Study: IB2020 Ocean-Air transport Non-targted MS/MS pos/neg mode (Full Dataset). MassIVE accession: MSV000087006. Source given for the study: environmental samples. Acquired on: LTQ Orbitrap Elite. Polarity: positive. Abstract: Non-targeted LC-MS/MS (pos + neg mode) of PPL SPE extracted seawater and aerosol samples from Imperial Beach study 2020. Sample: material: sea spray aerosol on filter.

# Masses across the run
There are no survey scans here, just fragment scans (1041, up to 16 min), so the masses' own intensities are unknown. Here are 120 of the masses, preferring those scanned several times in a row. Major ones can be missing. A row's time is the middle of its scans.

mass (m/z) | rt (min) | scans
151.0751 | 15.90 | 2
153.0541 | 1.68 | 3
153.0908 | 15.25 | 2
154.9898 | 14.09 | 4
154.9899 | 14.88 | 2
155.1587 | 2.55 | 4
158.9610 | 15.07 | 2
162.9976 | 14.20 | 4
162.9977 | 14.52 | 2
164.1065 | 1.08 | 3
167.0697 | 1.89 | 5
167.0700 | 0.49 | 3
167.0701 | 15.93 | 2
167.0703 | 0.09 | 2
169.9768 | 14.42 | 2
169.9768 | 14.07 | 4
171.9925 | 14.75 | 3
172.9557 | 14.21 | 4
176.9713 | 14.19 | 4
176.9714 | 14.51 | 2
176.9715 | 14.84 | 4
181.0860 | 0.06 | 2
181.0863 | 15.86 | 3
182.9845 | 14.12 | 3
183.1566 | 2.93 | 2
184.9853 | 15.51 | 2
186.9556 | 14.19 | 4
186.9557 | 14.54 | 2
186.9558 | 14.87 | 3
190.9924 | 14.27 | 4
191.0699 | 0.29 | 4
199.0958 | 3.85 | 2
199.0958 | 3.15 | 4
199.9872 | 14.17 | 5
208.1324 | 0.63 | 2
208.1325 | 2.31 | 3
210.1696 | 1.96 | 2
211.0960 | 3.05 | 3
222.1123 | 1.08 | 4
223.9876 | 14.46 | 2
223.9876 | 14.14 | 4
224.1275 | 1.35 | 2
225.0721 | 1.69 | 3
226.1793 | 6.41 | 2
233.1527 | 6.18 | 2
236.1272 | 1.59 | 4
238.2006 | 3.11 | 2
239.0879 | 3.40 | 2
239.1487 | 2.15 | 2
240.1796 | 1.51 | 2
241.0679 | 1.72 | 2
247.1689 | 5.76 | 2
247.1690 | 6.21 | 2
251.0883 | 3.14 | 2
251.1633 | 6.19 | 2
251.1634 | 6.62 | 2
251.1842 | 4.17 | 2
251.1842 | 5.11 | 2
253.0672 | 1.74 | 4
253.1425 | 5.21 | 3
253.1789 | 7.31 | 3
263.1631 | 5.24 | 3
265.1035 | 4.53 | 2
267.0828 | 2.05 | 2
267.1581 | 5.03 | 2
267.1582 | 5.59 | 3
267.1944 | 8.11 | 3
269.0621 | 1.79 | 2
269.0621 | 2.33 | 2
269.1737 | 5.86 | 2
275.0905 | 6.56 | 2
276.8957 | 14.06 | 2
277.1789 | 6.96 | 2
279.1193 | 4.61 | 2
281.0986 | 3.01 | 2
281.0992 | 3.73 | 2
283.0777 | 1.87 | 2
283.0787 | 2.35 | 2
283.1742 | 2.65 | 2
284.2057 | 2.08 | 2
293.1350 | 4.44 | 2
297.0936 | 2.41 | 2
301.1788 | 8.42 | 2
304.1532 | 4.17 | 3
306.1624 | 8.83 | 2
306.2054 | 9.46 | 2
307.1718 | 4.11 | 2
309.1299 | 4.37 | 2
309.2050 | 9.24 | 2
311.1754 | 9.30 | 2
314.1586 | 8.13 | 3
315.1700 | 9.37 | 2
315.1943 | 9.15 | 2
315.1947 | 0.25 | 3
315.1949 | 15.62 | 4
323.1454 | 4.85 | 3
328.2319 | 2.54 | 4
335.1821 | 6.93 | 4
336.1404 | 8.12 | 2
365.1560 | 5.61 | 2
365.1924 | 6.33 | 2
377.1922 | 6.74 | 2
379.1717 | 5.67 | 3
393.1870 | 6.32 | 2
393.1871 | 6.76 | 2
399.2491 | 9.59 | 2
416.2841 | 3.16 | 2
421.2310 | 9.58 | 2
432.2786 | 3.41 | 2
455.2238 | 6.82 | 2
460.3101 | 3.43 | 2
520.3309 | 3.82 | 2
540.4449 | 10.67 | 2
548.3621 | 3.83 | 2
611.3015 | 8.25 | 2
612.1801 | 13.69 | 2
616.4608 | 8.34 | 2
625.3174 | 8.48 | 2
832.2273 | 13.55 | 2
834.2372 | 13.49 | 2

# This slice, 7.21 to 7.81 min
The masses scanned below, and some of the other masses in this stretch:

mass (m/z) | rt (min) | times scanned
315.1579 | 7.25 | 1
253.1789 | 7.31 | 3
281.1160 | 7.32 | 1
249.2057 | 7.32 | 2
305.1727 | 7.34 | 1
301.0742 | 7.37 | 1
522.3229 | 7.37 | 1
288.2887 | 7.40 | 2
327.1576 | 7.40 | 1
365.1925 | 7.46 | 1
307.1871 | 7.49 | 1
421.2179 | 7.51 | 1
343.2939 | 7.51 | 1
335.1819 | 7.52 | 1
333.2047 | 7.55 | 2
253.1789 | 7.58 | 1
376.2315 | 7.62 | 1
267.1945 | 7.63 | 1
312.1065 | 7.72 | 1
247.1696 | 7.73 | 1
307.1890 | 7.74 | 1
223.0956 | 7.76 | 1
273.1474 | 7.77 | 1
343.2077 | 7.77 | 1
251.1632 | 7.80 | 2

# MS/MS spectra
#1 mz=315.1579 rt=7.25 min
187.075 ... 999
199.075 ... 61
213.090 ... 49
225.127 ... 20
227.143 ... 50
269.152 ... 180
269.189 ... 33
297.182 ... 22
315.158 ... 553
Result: The ion is C19H23O4+. Estimated probability 1.00. Class: Prenol lipids.
Peaks:
m/z 315.158 C19H23O4+ precursor
m/z 269.152 C18H21O2+ (CH2O2 lost)
m/z 227.143 C16H19O+ (C3H4O3 lost)
m/z 213.090 C14H13O2+
m/z 199.075 C13H11O2+
m/z 187.075 C12H11O2+

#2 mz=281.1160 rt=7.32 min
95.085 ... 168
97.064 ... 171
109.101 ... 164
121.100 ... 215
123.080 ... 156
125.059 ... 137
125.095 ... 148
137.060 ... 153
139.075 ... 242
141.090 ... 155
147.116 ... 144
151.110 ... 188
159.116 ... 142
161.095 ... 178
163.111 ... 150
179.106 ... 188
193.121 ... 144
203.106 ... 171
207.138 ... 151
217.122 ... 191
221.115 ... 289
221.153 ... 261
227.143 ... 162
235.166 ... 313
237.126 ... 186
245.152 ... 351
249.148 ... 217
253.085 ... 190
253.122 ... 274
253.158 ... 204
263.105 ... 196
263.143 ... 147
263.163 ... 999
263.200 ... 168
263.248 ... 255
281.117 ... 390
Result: Ion formula probably C18H17O3+.

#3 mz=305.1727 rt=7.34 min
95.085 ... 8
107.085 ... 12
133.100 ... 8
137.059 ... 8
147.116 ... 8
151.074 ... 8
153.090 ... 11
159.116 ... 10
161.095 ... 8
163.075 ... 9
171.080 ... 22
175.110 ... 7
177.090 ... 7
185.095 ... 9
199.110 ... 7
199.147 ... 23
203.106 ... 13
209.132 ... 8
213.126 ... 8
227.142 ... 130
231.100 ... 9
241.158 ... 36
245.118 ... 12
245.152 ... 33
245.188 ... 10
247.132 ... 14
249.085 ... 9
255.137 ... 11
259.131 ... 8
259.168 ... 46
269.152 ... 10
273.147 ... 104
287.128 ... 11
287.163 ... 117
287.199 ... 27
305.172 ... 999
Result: The ion is C18H25O4+. Estimated probability 1.00.
Peaks:
m/z 305.172 C18H25O4+ precursor
m/z 287.163 C18H23O3+ (H2O lost)
m/z 273.147 C17H21O3+ (CH4O lost)
m/z 269.152 C18H21O2+ (2 H2O lost)
m/z 259.168 C17H23O2+ (CH2O2 lost)
m/z 259.131 C16H19O3+ (C2H6O lost)
m/z 255.137 C17H19O2+
m/z 247.132 C15H19O3+ (C3H6O lost)
m/z 245.152 C16H21O2+ (C2H4O2 lost)
m/z 241.158 C17H21O+ (CH2O2 + H2O lost)
m/z 231.100 C14H15O3+ (C4H10O lost)
m/z 227.142 C16H19O+ (C2H6O3 lost)
m/z 213.126 C15H17O+ (C3H8O3 lost)
m/z 209.132 C16H17+
m/z 203.106 C13H15O2+
m/z 199.147 C15H19+
m/z 185.095 C13H13O+
m/z 177.090 C11H13O2+
m/z 175.110 C12H15O+
m/z 171.080 C12H11O+
m/z 163.075 C10H11O2+
m/z 161.095 C11H13O+
m/z 159.116 C12H15+
m/z 153.090 C9H13O2+
m/z 151.074 C9H11O2+
m/z 147.116 C11H15+
m/z 137.059 C8H9O2+
m/z 133.100 C10H13+
m/z 107.085 C8H11+
m/z 95.085 C7H11+

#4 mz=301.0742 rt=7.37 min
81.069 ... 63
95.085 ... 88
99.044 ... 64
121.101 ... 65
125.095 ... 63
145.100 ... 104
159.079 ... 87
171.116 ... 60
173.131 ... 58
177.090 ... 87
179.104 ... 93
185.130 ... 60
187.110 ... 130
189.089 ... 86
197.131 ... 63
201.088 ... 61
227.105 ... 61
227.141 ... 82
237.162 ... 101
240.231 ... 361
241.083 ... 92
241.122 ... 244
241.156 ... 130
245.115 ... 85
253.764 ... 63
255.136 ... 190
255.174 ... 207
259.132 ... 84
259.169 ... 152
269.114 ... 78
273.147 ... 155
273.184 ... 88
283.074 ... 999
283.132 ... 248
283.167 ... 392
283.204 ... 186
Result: Small ions: 145.100 C11H13+, 121.101 C9H13+, 99.044 C5H7O2+, 95.085 C7H11+, 81.069 C6H9+. No confident formula. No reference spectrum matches.

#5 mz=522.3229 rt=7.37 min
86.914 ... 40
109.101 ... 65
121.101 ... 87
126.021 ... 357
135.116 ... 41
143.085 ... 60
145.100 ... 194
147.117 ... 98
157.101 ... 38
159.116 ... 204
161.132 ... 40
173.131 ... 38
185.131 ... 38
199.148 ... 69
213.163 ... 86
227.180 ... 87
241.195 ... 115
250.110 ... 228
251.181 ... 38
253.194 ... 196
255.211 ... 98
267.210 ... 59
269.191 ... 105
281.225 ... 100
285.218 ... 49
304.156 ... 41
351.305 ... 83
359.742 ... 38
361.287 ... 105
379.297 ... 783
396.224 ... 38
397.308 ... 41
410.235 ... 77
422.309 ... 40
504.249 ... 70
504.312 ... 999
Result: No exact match. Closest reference: Taurocholic acid, CC(CCC(=O)NCCS(=O)(=O)O)C1CCC2C3C(O)CC4CC(O)CCC4(C)C3CC(O)C12C ([M+H-2H2O]+ 480.2778), shifted by +42.0470 (+C3H6). Ion formula C29H48NO5S+. Treat the relationship as a lead only.
Peaks:
m/z 504.312 C29H46NO4S+ (H2O lost)
m/z 410.235 C22H36NO4S+
m/z 379.297 C27H39O+
m/z 361.287 C27H37+
m/z 281.225 C21H29+
m/z 267.210 C20H27+
m/z 253.194 C19H25+
m/z 251.181 C16H27S+
m/z 250.110 C10H20NO4S+
m/z 241.195 C18H25+
m/z 213.163 C16H21+
m/z 173.131 C13H17+
m/z 161.132 C12H17+
m/z 159.116 C12H15+
m/z 157.101 C12H13+
m/z 147.117 C11H15+
m/z 145.100 C11H13+
m/z 143.085 C11H11+
m/z 126.021 C2H8NO3S+
m/z 121.101 C9H13+

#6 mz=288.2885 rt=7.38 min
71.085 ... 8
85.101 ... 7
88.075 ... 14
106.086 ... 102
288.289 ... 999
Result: The ion is C17H38NO2+. Estimated probability 1.00.
Peaks:
m/z 288.289 C17H38NO2+ precursor
m/z 85.101 C6H13+
m/z 71.085 C5H11+

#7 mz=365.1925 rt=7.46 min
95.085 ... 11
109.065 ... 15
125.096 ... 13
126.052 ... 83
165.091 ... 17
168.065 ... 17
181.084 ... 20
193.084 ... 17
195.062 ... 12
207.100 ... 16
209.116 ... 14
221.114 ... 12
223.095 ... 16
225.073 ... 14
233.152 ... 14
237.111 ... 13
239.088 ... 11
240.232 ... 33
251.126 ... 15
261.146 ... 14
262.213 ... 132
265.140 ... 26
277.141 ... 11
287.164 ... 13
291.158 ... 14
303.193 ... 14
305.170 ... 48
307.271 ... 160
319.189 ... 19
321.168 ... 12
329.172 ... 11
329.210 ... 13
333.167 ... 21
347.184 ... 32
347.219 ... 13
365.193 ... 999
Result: Ion formula probably C18H30NaO6+.

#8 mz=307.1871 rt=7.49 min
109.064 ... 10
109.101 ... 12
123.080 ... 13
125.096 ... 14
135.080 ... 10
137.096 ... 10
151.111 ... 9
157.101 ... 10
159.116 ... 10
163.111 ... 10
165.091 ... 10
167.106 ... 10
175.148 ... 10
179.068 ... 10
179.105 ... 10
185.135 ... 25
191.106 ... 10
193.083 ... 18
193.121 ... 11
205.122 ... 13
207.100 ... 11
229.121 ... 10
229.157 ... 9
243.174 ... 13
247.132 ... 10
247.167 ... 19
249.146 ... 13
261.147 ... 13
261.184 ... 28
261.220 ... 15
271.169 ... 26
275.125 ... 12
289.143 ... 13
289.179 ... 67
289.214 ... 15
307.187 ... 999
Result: Losses from the precursor: C2H4O2 to 247.167. Small ions: 167.106 C10H15O2+, 151.111 C10H15O+, 137.096 C9H13O+, 125.096 C8H13O+, 123.080 C8H11O+, 109.101 C8H13+, 109.064 C7H9O+. No confident formula. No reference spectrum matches.

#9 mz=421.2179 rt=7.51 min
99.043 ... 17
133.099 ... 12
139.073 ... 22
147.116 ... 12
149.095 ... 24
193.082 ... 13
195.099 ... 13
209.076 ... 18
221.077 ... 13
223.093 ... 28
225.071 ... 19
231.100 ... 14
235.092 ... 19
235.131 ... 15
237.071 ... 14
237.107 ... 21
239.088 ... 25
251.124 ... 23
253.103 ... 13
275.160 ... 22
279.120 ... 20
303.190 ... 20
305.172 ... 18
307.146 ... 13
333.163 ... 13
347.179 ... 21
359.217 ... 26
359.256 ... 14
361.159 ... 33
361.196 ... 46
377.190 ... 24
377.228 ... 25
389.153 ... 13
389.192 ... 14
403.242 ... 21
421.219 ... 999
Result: Ion formula probably C21H34NaO7+. Estimated probability 0.61.
Peaks:
m/z 421.219 C21H34NaO7+ precursor
m/z 389.192 C20H30NaO6+ (CH4O lost)
m/z 377.228 C20H34NaO5+ (CO2 lost)
m/z 361.196 C19H30NaO5+ (C2H4O2 lost)
m/z 361.159 C18H26NaO6+ (C3H8O lost)
m/z 359.217 C20H32NaO4+ (CH2O3 lost)
m/z 305.172 C16H26NaO4+
m/z 279.120 C13H20NaO5+
m/z 275.160 C15H24NaO3+
m/z 253.103 C11H18NaO5+
m/z 251.124 C12H20NaO4+
m/z 239.088 C10H16NaO5+
m/z 235.092 C11H16NaO4+
m/z 231.100 C14H15O3+
m/z 223.093 C10H16NaO4+
m/z 221.077 C10H14NaO4+
m/z 195.099 C9H16NaO3+
m/z 193.082 C9H14NaO3+
m/z 149.095 C10H13O+
m/z 147.116 C11H15+
m/z 99.043 C5H7O2+

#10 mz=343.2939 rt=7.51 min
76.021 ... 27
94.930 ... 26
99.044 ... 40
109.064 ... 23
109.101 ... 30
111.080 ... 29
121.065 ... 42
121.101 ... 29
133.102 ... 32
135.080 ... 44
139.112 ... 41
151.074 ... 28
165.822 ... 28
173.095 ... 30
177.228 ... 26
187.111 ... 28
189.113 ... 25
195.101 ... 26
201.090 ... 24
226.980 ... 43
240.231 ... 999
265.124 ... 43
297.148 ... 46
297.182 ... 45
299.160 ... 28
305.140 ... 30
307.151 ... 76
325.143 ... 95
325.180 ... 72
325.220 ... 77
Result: Ion formula probably C19H39N2O3+. Estimated probability 0.89. Class: Carboxylic acids and derivatives.
Peaks:
m/z 240.231 C15H30NO+
m/z 139.112 C9H15O+
m/z 135.080 C9H11O+
m/z 121.065 C8H9O+

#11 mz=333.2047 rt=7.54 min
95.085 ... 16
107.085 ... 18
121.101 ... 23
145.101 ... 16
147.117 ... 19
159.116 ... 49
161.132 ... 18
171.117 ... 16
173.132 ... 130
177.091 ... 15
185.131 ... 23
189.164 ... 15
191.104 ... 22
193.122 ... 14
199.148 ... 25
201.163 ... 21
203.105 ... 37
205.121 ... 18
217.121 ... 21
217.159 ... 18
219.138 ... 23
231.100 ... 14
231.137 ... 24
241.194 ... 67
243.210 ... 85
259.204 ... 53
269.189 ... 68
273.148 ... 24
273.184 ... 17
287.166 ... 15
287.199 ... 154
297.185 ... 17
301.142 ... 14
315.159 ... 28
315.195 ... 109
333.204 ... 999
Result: The ion is C20H29O4+. Estimated probability 1.00.
Peaks:
m/z 333.204 C20H29O4+ precursor
m/z 315.195 C20H27O3+ (H2O lost)
m/z 287.199 C19H27O2+ (CH2O2 lost)
m/z 273.184 C18H25O2+ (C2H4O2 lost)
m/z 273.148 C17H21O3+ (C3H8O lost)
m/z 269.189 C19H25O+ (CH2O2 + H2O lost)
m/z 259.204 C18H27O+ (C2H2O3 lost)
m/z 243.210 C18H27+ (C2H2O4 lost)
m/z 241.194 C18H25+ (C2H4O4 lost)
m/z 231.137 C15H19O2+
m/z 231.100 C14H15O3+
m/z 219.138 C14H19O2+
m/z 217.159 C15H21O+
m/z 217.121 C14H17O2+
m/z 205.121 C13H17O2+
m/z 203.105 C13H15O2+
m/z 201.163 C15H21+
m/z 199.148 C15H19+
m/z 193.122 C12H17O2+
m/z 189.164 C14H21+
m/z 185.131 C14H17+
m/z 177.091 C11H13O2+
m/z 173.132 C13H17+
m/z 171.117 C13H15+
m/z 161.132 C12H17+
m/z 159.116 C12H15+
m/z 147.117 C11H15+
m/z 145.101 C11H13+
m/z 121.101 C9H13+
m/z 107.085 C8H11+
m/z 95.085 C7H11+

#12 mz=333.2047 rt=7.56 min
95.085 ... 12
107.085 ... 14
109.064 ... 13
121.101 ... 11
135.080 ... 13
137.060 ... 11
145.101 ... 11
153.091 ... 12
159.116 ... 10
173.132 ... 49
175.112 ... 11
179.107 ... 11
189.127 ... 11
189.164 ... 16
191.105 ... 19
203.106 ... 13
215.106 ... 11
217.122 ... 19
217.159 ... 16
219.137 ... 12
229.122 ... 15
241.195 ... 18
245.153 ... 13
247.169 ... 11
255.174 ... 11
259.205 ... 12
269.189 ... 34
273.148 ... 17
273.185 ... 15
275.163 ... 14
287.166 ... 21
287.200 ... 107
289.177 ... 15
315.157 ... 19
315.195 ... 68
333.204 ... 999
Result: Ion C20H29O4+, likely [M+H]+ of C20H28O4; structure open. Estimated probability 0.90.
Peaks:
m/z 333.204 C20H29O4+ precursor
m/z 315.195 C20H27O3+ (H2O lost)
m/z 287.200 C19H27O2+ (CH2O2 lost)
m/z 275.163 C17H23O3+ (C3H6O lost)
m/z 273.148 C17H21O3+ (C3H8O lost)
m/z 269.189 C19H25O+ (CH2O2 + H2O lost)
m/z 259.205 C18H27O+ (C2H2O3 lost)
m/z 255.174 C18H23O+ (C2H6O3 lost)
m/z 247.169 C16H23O2+ (C4H6O2 lost)
m/z 245.153 C16H21O2+ (C4H8O2 lost)
m/z 241.195 C18H25+ (C2H4O4 lost)
m/z 219.137 C14H19O2+
m/z 217.122 C14H17O2+
m/z 215.106 C14H15O2+
m/z 203.106 C13H15O2+
m/z 191.105 C12H15O2+
m/z 189.164 C14H21+
m/z 189.127 C13H17O+
m/z 179.107 C11H15O2+
m/z 175.112 C12H15O+
m/z 173.132 C13H17+
m/z 159.116 C12H15+
m/z 153.091 C9H13O2+
m/z 145.101 C11H13+
m/z 137.060 C8H9O2+
m/z 135.080 C9H11O+
m/z 121.101 C9H13+
m/z 109.064 C7H9O+
m/z 107.085 C8H11+
m/z 95.085 C7H11+

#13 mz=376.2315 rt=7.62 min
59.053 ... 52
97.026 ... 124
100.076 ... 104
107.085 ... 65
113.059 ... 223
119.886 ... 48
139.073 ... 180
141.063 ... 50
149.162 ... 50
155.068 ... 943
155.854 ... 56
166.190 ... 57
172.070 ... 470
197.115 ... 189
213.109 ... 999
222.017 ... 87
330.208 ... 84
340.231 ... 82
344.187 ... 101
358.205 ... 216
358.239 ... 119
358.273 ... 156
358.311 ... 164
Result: Small ions: 113.059 C6H9O2+, 107.085 C8H11+, 100.076 C5H10NO+. No confident formula. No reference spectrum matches.

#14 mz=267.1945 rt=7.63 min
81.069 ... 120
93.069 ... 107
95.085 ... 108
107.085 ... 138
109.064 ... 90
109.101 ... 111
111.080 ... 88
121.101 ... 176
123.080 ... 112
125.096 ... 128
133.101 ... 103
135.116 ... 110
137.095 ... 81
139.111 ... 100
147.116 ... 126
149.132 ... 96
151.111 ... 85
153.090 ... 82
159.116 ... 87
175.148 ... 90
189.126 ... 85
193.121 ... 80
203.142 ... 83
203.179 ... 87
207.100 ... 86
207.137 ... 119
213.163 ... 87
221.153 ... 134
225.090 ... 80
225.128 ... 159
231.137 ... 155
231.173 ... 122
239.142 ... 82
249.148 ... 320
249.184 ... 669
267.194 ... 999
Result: Ion C16H27O3+, likely [M+H]+ of C16H26O3; structure open. Estimated probability 0.91.
Ranked candidates for C16H26O3 [M+H]+:
9-(5-propylfuran-2-yl)nonanoic acid, CCCc1ccc(CCCCCCCCC(=O)O)o1: 0.08
3,4-Dimethyl-5-propyl-2-furanheptanoic acid, CCCc1oc(CCCCCCC(=O)O)c(C)c1C: 0.05
something else: 0.87
Peaks:
m/z 267.194 C16H27O3+ precursor
m/z 249.184 C16H25O2+ (H2O lost)
m/z 231.173 C16H23O+ (2 H2O lost)
m/z 221.153 C14H21O2+ (C2H6O lost)
m/z 213.163 C16H21+ (3 H2O lost)
m/z 207.137 C13H19O2+ (C3H8O lost)
m/z 203.179 C15H23+ (CH2O2 + H2O lost)
m/z 203.142 C14H19O+
m/z 193.121 C12H17O2+ (C4H10O lost)
m/z 189.126 C13H17O+
m/z 175.148 C13H19+ (C3H8O3 lost)
m/z 153.090 C9H13O2+
m/z 151.111 C10H15O+
m/z 149.132 C11H17+
m/z 147.116 C11H15+
m/z 139.111 C9H15O+
m/z 137.095 C9H13O+
m/z 135.116 C10H15+
m/z 133.101 C10H13+
m/z 125.096 C8H13O+
m/z 123.080 C8H11O+
m/z 121.101 C9H13+
m/z 111.080 C7H11O+
m/z 109.101 C8H13+
m/z 109.064 C7H9O+
m/z 107.085 C8H11+
m/z 95.085 C7H11+
m/z 93.069 C7H9+
m/z 81.069 C6H9+

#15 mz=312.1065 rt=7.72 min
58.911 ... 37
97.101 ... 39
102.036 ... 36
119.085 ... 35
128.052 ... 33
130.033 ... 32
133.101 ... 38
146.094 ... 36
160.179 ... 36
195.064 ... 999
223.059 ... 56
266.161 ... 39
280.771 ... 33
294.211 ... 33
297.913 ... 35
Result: Ion formula probably C14H18NO7+. Estimated probability 0.88.
Peaks:
m/z 223.059 C11H11O5+ (C3H7NO2 lost)
m/z 195.064 C10H11O4+

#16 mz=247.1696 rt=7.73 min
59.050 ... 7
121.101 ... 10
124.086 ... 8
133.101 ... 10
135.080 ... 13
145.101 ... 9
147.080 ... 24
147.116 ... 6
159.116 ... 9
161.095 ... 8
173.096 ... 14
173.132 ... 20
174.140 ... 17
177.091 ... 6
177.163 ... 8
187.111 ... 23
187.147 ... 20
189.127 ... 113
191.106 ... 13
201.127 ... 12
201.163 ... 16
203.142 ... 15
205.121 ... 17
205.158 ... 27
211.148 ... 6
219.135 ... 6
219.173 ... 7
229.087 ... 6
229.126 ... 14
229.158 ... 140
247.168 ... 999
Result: Ion C16H23O2+, likely [M+H]+ of C16H22O2; structure open. Estimated probability 0.73.
Ranked candidates for C16H22O2 [M+H]+:
CC(=O)C=C(C)C=CC1C(C)=CC(=O)CC1(C)C: 0.06
10-butyl-2-methyltricyclo[6.3.0.01,5]undec-10-ene-3,7-dione, CCCCC1=CC23C(CC(=O)C2C)CC(=O)C3C1: 0.05
something else: 0.89
Peaks:
m/z 247.168 C16H23O2+ precursor
m/z 229.158 C16H21O+ (H2O lost)
m/z 219.173 C15H23O+ (CO lost)
m/z 205.158 C14H21O+ (C2H2O lost)
m/z 205.121 C13H17O2+ (C3H6 lost)
m/z 203.142 C14H19O+ (C2H4O lost)
m/z 201.163 C15H21+ (CH2O2 lost)
m/z 201.127 C14H17O+ (C2H6O lost)
m/z 191.106 C12H15O2+ (C4H8 lost)
m/z 189.127 C13H17O+ (C3H6O lost)
m/z 187.147 C14H19+ (C2H4O2 lost)
m/z 187.111 C13H15O+ (C3H8O lost)
m/z 177.163 C13H21+ (C3H2O2 lost)
m/z 177.091 C11H13O2+ (C5H10 lost)
m/z 174.140 C13H18+•
m/z 173.132 C13H17+ (C3H6O2 lost)
m/z 173.096 C12H13O+ (C4H10O lost)
m/z 161.095 C11H13O+ (C5H10O lost)
m/z 159.116 C12H15+ (C4H8O2 lost)
m/z 147.116 C11H15+
m/z 147.080 C10H11O+
m/z 145.101 C11H13+
m/z 135.080 C9H11O+
m/z 133.101 C10H13+
m/z 121.101 C9H13+
m/z 59.050 C3H7O+

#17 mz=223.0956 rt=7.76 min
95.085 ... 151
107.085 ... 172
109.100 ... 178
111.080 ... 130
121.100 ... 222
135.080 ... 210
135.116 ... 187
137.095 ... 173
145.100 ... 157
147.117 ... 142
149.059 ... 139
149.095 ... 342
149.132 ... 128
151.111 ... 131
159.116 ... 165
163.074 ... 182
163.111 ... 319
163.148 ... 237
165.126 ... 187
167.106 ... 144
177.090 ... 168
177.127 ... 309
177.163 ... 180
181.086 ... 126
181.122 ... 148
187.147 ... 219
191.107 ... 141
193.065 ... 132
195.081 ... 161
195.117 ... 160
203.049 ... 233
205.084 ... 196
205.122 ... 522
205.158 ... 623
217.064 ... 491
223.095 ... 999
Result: Ion C12H15O4+, likely [M+H]+ of C12H14O4; structure open.

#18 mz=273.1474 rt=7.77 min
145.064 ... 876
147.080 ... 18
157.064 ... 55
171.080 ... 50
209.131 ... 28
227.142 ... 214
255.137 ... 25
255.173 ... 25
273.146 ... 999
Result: The ion is C17H21O3+. Estimated probability 1.00. Class: Prenol lipids.
Peaks:
m/z 273.146 C17H21O3+ precursor
m/z 227.142 C16H19O+ (CH2O2 lost)
m/z 171.080 C12H11O+
m/z 157.064 C11H9O+
m/z 145.064 C10H9O+

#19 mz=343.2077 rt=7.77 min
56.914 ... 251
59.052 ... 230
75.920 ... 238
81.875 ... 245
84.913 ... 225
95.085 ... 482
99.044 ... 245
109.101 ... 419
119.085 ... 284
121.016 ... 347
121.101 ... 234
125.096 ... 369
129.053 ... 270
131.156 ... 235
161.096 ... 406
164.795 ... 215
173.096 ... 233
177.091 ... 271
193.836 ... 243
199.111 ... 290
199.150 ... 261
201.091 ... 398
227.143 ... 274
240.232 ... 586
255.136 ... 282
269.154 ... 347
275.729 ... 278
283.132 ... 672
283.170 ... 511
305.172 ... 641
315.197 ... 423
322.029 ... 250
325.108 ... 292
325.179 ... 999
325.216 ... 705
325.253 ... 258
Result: Small ions: 125.096 C8H13O+, 121.101 C9H13+, 119.085 C9H11+, 109.101 C8H13+, 99.044 C5H7O2+, 95.085 C7H11+. No confident formula. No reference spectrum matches.

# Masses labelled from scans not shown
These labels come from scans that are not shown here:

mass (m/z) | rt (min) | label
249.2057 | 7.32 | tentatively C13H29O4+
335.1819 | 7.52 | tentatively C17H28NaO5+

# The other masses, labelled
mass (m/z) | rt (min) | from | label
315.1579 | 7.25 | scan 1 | C19H23O4+
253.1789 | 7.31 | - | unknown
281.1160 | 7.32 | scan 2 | tentatively C18H17O3+
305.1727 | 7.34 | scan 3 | C18H25O4+
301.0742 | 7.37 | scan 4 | unknown
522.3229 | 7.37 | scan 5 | C29H48NO5S+
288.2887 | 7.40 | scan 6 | C17H38NO2+
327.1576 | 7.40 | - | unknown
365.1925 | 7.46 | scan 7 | tentatively C18H30NaO6+
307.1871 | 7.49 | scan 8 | unknown
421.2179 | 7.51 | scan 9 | tentatively C21H34NaO7+
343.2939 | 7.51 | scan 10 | tentatively C19H39N2O3+
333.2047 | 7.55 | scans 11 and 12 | probably C20H28O4 [M+H]+
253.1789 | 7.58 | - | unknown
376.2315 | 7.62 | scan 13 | unknown
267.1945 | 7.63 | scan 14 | probably C16H26O3 [M+H]+
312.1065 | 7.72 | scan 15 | tentatively C14H18NO7+
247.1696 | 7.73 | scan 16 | probably C16H22O2 [M+H]+
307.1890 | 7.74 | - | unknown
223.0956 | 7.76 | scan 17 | probably C12H14O4 [M+H]+
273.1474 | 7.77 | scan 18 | C17H21O3+
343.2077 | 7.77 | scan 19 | unknown
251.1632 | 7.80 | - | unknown